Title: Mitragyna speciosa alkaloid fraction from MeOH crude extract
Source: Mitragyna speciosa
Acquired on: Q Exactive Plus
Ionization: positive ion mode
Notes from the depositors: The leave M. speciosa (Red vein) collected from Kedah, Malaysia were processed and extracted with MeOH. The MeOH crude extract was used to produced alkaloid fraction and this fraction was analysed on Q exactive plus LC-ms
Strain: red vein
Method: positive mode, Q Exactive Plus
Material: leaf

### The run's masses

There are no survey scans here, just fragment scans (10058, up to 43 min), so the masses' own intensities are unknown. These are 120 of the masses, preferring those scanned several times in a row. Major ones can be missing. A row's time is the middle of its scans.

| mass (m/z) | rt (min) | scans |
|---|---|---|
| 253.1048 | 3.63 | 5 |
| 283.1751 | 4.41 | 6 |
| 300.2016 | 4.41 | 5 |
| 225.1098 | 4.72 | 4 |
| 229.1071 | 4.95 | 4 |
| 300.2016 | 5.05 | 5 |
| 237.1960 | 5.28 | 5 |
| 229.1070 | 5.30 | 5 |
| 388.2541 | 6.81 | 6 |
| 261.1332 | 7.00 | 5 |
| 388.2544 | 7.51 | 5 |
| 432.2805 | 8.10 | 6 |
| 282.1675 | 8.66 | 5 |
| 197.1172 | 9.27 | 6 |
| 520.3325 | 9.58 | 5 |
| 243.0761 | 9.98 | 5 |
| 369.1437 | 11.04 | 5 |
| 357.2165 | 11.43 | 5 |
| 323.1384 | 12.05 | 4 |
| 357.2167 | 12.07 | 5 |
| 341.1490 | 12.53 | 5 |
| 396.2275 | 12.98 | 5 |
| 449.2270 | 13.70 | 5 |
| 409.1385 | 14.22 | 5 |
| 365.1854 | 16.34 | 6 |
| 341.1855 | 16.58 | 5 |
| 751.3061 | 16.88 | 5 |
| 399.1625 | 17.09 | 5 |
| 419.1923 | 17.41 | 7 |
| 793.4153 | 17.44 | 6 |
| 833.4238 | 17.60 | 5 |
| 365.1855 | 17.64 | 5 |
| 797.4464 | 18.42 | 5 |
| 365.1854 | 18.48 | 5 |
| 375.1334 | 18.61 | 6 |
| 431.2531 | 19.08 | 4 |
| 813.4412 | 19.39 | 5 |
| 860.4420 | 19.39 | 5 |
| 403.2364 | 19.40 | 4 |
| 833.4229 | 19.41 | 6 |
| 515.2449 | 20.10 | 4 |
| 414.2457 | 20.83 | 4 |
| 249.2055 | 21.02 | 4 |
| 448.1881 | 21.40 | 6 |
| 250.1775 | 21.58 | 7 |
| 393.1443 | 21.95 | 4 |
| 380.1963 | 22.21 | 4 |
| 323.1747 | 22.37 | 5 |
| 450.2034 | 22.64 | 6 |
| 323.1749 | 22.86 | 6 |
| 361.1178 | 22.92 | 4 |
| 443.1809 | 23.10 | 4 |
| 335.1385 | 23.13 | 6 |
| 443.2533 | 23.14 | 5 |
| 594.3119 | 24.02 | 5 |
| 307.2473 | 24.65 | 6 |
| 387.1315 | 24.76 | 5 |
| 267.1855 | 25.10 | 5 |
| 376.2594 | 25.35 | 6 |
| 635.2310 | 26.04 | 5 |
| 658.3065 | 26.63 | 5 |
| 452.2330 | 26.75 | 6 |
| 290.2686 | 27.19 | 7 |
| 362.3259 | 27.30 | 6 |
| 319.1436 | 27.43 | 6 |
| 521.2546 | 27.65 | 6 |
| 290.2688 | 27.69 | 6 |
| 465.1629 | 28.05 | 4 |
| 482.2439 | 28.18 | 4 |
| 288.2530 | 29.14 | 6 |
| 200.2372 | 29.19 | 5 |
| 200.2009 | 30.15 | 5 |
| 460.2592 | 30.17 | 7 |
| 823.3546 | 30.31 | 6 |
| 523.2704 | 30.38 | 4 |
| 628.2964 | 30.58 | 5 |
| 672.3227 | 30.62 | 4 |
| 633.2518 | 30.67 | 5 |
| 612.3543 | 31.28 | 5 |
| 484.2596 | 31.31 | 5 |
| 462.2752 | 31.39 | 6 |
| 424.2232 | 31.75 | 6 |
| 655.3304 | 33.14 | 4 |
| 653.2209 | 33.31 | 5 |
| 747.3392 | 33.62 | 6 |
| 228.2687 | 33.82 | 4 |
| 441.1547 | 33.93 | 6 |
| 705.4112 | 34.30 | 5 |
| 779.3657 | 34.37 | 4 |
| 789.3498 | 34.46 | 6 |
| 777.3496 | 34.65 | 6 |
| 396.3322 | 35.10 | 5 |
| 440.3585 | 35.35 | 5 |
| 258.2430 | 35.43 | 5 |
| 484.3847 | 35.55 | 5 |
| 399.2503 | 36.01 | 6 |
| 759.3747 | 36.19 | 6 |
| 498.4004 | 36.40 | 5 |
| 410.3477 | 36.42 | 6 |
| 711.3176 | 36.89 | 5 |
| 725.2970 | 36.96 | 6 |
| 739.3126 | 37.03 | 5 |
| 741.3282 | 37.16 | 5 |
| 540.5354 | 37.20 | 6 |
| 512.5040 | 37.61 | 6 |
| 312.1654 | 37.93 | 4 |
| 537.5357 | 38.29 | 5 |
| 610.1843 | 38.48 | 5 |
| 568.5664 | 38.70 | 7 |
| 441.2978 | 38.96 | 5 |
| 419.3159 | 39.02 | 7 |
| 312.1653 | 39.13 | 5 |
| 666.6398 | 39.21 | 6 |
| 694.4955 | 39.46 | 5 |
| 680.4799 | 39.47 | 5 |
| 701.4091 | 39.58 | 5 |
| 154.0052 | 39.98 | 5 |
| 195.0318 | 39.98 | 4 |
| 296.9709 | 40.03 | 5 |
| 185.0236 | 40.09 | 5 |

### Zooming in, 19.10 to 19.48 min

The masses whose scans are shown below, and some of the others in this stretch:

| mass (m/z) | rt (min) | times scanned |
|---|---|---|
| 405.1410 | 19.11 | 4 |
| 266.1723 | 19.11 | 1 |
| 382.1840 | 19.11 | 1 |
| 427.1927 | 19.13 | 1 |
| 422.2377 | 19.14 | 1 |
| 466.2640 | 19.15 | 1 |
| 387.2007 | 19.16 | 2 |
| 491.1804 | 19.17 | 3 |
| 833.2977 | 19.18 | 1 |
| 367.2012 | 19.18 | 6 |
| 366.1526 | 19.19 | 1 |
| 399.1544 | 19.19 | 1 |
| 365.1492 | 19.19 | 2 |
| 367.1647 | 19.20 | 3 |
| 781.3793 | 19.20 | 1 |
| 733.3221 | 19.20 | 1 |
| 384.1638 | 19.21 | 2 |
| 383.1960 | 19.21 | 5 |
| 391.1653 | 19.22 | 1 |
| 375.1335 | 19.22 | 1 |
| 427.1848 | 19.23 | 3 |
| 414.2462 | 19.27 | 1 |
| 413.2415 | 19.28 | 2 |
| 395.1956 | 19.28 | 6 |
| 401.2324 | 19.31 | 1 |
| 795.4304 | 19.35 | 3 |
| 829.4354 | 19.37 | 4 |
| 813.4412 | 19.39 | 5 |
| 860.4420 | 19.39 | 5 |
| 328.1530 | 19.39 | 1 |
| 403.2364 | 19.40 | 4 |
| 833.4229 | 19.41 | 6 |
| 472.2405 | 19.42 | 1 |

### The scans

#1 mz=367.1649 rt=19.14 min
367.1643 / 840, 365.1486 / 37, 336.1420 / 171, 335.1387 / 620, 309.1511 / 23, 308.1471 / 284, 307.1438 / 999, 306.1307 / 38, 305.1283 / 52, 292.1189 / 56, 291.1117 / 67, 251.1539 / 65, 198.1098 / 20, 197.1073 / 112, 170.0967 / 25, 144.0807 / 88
Ion formula C21H23N2O4+; adduct and structure open. Possibly formed in the source.
Fragment ions: 144.0807: C10H10N+; 197.1073: C13H13N2+; 251.1539: C17H19N2+; 291.1117: C18H15N2O2+; 305.1283: C19H17N2O2+; 307.1438: C19H19N2O2+; 335.1387: C20H19N2O3+; 367.1643: precursor

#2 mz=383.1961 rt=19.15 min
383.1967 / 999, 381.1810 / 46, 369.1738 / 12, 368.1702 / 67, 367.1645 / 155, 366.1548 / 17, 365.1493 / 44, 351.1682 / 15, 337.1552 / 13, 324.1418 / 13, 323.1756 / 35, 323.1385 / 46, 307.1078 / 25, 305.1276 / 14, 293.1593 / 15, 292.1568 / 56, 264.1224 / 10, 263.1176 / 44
Ion formula C22H27N2O4+; adduct and structure open. Possibly formed in the source.
Fragment ions: 263.1176: C17H15N2O+; 292.1568: C19H20N2O+•; 305.1276: C19H17N2O2+; 323.1385: C19H19N2O3+; 323.1756: C20H23N2O2+; 337.1552: C20H21N2O3+; 367.1645: C21H23N2O4+; 383.1967: precursor

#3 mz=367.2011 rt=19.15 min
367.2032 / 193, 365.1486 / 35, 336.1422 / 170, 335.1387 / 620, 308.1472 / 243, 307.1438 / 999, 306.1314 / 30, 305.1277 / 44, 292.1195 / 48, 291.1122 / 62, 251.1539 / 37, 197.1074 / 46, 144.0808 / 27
C22H27N2O3+; most likely C22H26N2O3 as [M+H]+. No structure assigned.

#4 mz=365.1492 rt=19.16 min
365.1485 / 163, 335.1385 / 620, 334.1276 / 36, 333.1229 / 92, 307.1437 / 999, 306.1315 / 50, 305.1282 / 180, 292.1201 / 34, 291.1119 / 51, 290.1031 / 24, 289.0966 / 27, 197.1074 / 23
Tentative composition C21H21N2O4+.
Fragment ions: 291.1119: C18H15N2O2+; 305.1282: C19H17N2O2+; 307.1437: C19H19N2O2+; 333.1229: C20H17N2O3+; 335.1385: C20H19N2O3+; 365.1485: precursor

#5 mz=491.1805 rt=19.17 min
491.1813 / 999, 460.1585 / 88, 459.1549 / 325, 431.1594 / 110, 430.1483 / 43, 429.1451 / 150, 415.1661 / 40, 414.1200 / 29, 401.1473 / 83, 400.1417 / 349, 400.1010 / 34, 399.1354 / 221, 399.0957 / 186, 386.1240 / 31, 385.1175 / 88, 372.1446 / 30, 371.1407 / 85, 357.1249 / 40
C27H27N2O7+; most likely C27H26N2O7 as [M+H]+. No structure assigned.
Fragment ions: 357.1249: C22H17N2O3+; 371.1407: C23H19N2O3+; 385.1175: C23H17N2O4+; 386.1240: C20H20NO7+; 399.1354: C24H19N2O4+; 415.1661: C25H23N2O4+; 429.1451: C25H21N2O5+; 431.1594: C25H23N2O5+; 459.1549: C26H23N2O6+; 491.1813: precursor

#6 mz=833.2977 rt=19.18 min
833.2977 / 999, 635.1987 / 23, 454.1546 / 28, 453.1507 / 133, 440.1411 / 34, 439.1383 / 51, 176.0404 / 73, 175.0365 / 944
C42H50NaO16+; most likely C42H50O16 as [M+Na]+. No structure assigned.
Chance of each structure for C42H50O16 [M+Na]+: COc1cc(C(O)C(CO)Oc2c(OC)cc(C3OCC4C(c5cc(OC)c(OC(CO)C(O)c6ccc(O)c(OC)c6)c(OC)c5)OCC34)cc2OC)ccc1O 0.22; COc1cc(C(O)C(CO)Oc2ccc(C(O)C(CO)Oc3c(OC)cc(C4OCC5C(c6cc(OC)c(O)c(OC)c6)OCC45)cc3OC)cc2OC)ccc1O 0.06; COc1cc(C(O)C(CO)Oc2c(OC)cc(C(O)C(CO)Oc3c(OC)cc(C4Oc5c(OC)cc(C=CCO)cc5C4CO)cc3OC)cc2OC)ccc1O 0.05; COc1cc(C(O)C(CO)Oc2c(OC)cc(C3OCC4C(c5cc(OC)c(OC(CO)C(O)c6cccc(O)c6OC)c(OC)c5)OCC34)cc2OC)ccc1O 0.04; other 0.63
Fragment ions: 175.0365: C8H8NaO3+; 833.2977: precursor

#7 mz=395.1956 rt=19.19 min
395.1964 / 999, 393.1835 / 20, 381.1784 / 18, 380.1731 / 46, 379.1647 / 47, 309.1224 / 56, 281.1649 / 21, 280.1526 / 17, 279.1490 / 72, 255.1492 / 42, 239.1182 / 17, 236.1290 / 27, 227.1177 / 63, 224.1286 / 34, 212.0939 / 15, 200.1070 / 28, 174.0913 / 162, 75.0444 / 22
C23H27N2O4+; most likely C23H26N2O4 as [M+H]+. No structure assigned.
Fragment ions: 75.0444: C3H7O2+; 174.0913: C11H12NO+; 200.1070: C13H14NO+; 224.1286: C12H18NO3+; 227.1177: C14H15N2O+; 236.1290: C13H18NO3+; 239.1182: C15H15N2O+; 255.1492: C16H19N2O+; 279.1490: C18H19N2O+; 281.1649: C18H21N2O+; 309.1224: C18H17N2O3+; 379.1647: C22H23N2O4+; 380.1731: C22H24N2O4+•; 395.1964: precursor

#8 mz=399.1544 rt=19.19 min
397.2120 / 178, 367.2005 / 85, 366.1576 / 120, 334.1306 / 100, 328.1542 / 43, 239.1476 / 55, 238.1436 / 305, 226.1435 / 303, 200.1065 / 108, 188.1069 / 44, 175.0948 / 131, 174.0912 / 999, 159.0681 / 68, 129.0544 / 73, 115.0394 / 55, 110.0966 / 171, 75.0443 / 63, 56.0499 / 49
Tentative composition C21H23N2O6+.
Fragment ions: 56.0499: C3H6N+; 75.0443: C3H7O2+; 110.0966: C7H12N+; 115.0394: C5H7O3+; 129.0544: C6H9O3+; 174.0912: C11H12NO+; 188.1069: C12H14NO+; 200.1065: C13H14NO+; 328.1542: C19H22NO4+

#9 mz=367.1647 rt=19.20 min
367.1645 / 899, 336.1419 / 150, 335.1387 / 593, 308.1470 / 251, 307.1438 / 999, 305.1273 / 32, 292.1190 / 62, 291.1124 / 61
Ion formula C21H23N2O4+; adduct and structure open. Possibly formed in the source.
Fragment ions: 291.1124: C18H15N2O2+; 307.1438: C19H19N2O2+; 335.1387: C20H19N2O3+; 367.1645: precursor

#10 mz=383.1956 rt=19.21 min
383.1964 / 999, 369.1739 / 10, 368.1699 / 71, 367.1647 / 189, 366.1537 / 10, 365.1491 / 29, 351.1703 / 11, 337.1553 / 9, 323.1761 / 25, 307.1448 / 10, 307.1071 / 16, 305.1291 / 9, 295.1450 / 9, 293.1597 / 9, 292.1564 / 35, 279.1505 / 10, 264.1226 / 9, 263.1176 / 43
C22H27N2O4+; most likely C22H26N2O4 as [M+H]+. No structure assigned.
Fragment ions: 263.1176: C17H15N2O+; 279.1505: C18H19N2O+; 292.1564: C19H20N2O+•; 295.1450: C18H19N2O2+; 305.1291: C19H17N2O2+; 307.1448: C19H19N2O2+; 323.1761: C20H23N2O2+; 337.1553: C20H21N2O3+; 351.1703: C21H23N2O3+; 367.1647: C21H23N2O4+; 383.1964: precursor

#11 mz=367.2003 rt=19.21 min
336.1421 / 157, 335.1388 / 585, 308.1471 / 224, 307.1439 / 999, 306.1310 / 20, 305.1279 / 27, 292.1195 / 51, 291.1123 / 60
C22H27N2O3+; most likely C22H26N2O3 as [M+H]+. No structure assigned.
Fragment ions: 307.1439: C19H19N2O2+

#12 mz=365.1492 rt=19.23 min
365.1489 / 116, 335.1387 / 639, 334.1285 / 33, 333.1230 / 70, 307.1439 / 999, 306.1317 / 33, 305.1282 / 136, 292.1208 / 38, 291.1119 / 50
Tentative composition C21H21N2O4+.
Fragment ions: 291.1119: C18H15N2O2+; 305.1282: C19H17N2O2+; 307.1439: C19H19N2O2+; 333.1230: C20H17N2O3+; 335.1387: C20H19N2O3+; 365.1489: precursor

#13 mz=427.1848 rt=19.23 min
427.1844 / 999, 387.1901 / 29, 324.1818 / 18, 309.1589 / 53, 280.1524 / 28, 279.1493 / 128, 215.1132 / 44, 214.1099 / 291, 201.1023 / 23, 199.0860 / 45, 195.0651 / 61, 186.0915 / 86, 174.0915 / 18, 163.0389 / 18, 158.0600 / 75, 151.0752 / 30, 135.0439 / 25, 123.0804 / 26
Reads as calcium adduct ion (CaC17H31N4O6+).

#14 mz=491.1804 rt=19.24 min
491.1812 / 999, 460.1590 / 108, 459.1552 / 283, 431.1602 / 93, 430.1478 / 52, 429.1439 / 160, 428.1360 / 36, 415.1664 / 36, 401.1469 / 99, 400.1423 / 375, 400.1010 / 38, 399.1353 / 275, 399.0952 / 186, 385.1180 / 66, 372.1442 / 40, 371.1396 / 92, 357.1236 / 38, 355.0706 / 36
C27H27N2O7+; most likely C27H26N2O7 as [M+H]+. No structure assigned.
Fragment ions: 357.1236: C22H17N2O3+; 371.1396: C23H19N2O3+; 385.1180: C23H17N2O4+; 399.1353: C24H19N2O4+; 400.1423: C24H20N2O4+•; 415.1664: C25H23N2O4+; 429.1439: C25H21N2O5+; 431.1602: C25H23N2O5+; 459.1552: C26H23N2O6+; 491.1812: precursor

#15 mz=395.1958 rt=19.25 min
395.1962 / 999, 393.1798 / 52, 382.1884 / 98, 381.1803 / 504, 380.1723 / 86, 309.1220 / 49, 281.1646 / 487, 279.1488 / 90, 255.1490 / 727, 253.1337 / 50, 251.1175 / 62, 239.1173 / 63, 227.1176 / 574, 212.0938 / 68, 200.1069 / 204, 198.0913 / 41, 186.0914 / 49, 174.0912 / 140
Ion formula C23H27N2O4+; adduct and structure open.
Chance of each structure: C=CC1CN2CCC3=c4c(OC)cccc4=NC3=C2CC1C(=COC)C(=O)OC as [M+H]+ 0.16; C=CC1C[N+]2([O-])CCc3c([nH]c4cccc(OC)c34)C2CC1C(=COC)C(=O)OC as [M+H-H2O]+ 0.09; other 0.75
Fragment ions: 174.0912: C11H12NO+; 186.0914: C12H12NO+; 198.0913: C13H12NO+; 200.1069: C13H14NO+; 227.1176: C14H15N2O+; 239.1173: C15H15N2O+; 251.1175: C16H15N2O+; 253.1337: C16H17N2O+; 255.1490: C16H19N2O+; 279.1488: C18H19N2O+; 281.1646: C18H21N2O+; 309.1220: C18H17N2O3+; 380.1723: C22H24N2O4+•; 381.1803: C22H25N2O4+; 382.1884: C22H26N2O4+•; 395.1962: precursor

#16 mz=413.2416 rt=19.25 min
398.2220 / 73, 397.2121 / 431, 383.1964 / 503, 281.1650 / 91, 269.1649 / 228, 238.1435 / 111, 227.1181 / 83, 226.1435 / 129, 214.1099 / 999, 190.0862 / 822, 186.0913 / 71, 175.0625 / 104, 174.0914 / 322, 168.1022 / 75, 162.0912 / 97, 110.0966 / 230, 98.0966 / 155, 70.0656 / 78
By mass alone: 110.0966 C7H12N+, 98.0966 C6H12N+, 70.0656 C4H8N+. Ranked ion formulas (unconfirmed): C24H33N2O4+, score 0.09.

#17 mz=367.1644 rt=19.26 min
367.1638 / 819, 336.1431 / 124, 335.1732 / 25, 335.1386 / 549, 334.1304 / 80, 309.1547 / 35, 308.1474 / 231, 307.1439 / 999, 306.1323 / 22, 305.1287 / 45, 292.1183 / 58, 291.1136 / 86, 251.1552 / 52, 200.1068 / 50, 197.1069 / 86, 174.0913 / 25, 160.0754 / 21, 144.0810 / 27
Ion formula C21H23N2O4+; adduct and structure open. Possibly formed in the source.
Fragment ions: 197.1069: C13H13N2+; 200.1068: C13H14NO+; 251.1552: C17H19N2+; 291.1136: C18H15N2O2+; 305.1287: C19H17N2O2+; 307.1439: C19H19N2O2+; 335.1386: C20H19N2O3+; 367.1638: precursor

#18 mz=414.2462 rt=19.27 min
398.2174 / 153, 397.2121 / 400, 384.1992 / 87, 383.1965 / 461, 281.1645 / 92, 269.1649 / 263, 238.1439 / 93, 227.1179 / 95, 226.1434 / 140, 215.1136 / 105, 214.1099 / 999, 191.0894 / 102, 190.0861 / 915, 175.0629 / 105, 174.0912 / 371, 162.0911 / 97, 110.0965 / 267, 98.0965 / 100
By mass alone: 110.0965 C7H12N+, 98.0965 C6H12N+.

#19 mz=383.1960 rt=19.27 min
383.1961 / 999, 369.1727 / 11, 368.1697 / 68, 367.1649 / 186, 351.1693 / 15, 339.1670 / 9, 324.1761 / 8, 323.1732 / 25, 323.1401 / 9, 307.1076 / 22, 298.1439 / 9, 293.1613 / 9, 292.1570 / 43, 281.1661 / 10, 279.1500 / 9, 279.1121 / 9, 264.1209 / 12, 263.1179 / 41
Ion formula C22H27N2O4+; adduct and structure open. Possibly formed in the source.
Fragment ions: 263.1179: C17H15N2O+; 279.1121: C17H15N2O2+; 279.1500: C18H19N2O+; 281.1661: C18H21N2O+; 292.1570: C19H20N2O+•; 298.1439: C18H20NO3+; 323.1401: C19H19N2O3+; 351.1693: C21H23N2O3+; 367.1649: C21H23N2O4+; 383.1961: precursor

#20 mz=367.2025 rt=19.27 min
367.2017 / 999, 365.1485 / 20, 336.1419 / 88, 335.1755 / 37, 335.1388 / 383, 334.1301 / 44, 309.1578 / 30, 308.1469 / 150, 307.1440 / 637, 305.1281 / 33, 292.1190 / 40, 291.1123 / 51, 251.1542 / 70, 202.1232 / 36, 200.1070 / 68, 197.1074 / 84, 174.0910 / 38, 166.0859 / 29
C22H27N2O3+; most likely C22H26N2O3 as [M+H]+. No structure assigned.
Fragment ions: 166.0859: C9H12NO2+; 174.0910: C11H12NO+; 197.1074: C13H13N2+; 200.1070: C13H14NO+; 202.1232: C13H16NO+; 251.1542: C17H19N2+; 305.1281: C19H17N2O2+; 307.1440: C19H19N2O2+; 335.1755: C21H23N2O2+; 367.2017: precursor

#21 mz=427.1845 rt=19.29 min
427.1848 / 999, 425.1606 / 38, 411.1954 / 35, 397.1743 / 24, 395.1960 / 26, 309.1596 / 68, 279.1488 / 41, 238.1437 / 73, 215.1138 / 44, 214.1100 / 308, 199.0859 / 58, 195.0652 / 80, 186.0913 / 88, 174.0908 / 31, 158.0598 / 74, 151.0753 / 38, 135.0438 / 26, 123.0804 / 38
Reads as calcium adduct ion (CaC17H31N4O6+).

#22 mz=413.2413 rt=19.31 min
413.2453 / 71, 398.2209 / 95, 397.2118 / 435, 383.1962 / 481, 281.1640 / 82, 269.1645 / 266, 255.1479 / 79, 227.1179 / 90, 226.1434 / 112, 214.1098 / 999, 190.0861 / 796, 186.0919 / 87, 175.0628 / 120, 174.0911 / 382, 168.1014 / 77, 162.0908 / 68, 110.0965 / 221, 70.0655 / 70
By mass alone: 110.0965 C7H12N+, 70.0655 C4H8N+. Ranked ion formulas (unconfirmed): C24H33N2O4+, score 0.08.

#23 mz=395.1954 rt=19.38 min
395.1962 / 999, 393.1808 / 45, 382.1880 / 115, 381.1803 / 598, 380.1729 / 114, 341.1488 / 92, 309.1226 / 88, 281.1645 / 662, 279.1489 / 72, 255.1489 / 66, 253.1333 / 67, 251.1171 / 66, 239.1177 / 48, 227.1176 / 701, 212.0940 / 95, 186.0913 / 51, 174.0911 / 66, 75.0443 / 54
Ion formula C23H27N2O4+; adduct and structure open.
Chance of each structure: C=CC1CN2CCC3=c4c(OC)cccc4=NC3=C2CC1C(=COC)C(=O)OC as [M+H]+ 0.16; C=CC1C[N+]2([O-])CCc3c([nH]c4cccc(OC)c34)C2CC1C(=COC)C(=O)OC as [M+H-H2O]+ 0.09; other 0.75
Fragment ions: 75.0443: C3H7O2+; 174.0911: C11H12NO+; 186.0913: C12H12NO+; 212.0940: C13H12N2O+•; 227.1176: C14H15N2O+; 239.1177: C15H15N2O+; 251.1171: C16H15N2O+; 253.1333: C16H17N2O+; 255.1489: C16H19N2O+; 279.1489: C18H19N2O+; 281.1645: C18H21N2O+; 309.1226: C18H17N2O3+; 341.1488: C19H21N2O4+; 380.1729: C22H24N2O4+•; 381.1803: C22H25N2O4+; 382.1880: C22H26N2O4+•; 395.1962: precursor

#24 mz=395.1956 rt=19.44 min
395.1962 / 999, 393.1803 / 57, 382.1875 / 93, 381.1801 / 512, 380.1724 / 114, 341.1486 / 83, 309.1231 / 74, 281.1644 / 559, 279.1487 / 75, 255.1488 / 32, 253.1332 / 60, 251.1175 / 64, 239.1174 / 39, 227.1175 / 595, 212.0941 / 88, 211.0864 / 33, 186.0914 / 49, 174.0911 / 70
C23H27N2O4+; most likely C23H26N2O4 as [M+H]+. No structure assigned.
Fragment ions: 174.0911: C11H12NO+; 186.0914: C12H12NO+; 211.0864: C13H11N2O+; 212.0941: C13H12N2O+•; 227.1175: C14H15N2O+; 239.1174: C15H15N2O+; 251.1175: C16H15N2O+; 253.1332: C16H17N2O+; 255.1488: C16H19N2O+; 279.1487: C18H19N2O+; 281.1644: C18H21N2O+; 309.1231: C18H17N2O3+; 341.1486: C19H21N2O4+; 380.1724: C22H24N2O4+•; 381.1801: C22H25N2O4+; 382.1875: C22H26N2O4+•; 395.1962: precursor

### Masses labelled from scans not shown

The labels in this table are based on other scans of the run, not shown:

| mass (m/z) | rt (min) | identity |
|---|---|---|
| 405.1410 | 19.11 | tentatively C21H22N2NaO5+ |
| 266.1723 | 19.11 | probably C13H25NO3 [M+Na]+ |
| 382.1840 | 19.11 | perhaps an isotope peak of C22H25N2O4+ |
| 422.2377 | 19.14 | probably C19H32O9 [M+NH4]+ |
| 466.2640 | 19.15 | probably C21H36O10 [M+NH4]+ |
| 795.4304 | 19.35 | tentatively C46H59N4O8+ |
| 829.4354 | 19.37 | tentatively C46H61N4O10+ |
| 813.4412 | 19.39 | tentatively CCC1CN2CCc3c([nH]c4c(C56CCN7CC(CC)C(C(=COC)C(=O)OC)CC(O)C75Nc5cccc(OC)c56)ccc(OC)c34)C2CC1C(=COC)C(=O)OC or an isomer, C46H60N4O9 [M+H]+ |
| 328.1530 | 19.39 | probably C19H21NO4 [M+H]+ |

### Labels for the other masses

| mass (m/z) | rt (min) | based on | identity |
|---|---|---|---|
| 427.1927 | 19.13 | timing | probably [M+Na]+ of the molecule that gives 422.2377 (C19H32O9) |
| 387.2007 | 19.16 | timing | probably [M+H-H2O]+ of the molecule that gives 422.2377 (C19H32O9) |
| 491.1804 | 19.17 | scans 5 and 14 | probably C27H26N2O7 [M+H]+ |
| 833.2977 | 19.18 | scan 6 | probably C42H50O16 [M+Na]+ |
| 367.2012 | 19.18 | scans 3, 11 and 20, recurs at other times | probably C22H26N2O3 [M+H]+ (perhaps background, or a peak's tail) |
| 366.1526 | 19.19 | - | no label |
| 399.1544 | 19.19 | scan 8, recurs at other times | tentatively C21H23N2O6+ (perhaps background, or a peak's tail) |
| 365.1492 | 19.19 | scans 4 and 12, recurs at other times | tentatively C21H21N2O4+ (perhaps background, or a peak's tail) |
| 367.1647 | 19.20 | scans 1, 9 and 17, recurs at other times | C21H23N2O4+ (perhaps background, or a peak's tail) |
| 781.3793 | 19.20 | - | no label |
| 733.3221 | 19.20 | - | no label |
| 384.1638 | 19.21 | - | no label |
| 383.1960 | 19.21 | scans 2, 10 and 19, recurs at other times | probably C22H26N2O4 [M+H]+ (perhaps background, or a peak's tail) |
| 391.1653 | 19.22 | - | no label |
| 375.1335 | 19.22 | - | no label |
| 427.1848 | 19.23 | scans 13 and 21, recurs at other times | probably a calcium adduct ion (perhaps background, or a peak's tail) |
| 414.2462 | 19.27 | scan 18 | no label |
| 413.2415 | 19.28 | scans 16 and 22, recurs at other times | no label (perhaps background, or a peak's tail) |
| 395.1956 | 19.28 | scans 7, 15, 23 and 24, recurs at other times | probably C23H26N2O4 [M+H]+ (perhaps background, or a peak's tail) |
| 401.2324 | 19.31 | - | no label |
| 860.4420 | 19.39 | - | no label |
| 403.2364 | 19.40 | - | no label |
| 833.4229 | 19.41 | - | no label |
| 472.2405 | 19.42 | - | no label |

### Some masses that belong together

- At 19.14 min, 3 masses probably come from one molecule, C19H32O9: 422.2377 [M+NH4]+, 427.1927 [M+Na]+ and 387.2007 [M+H-H2O]+.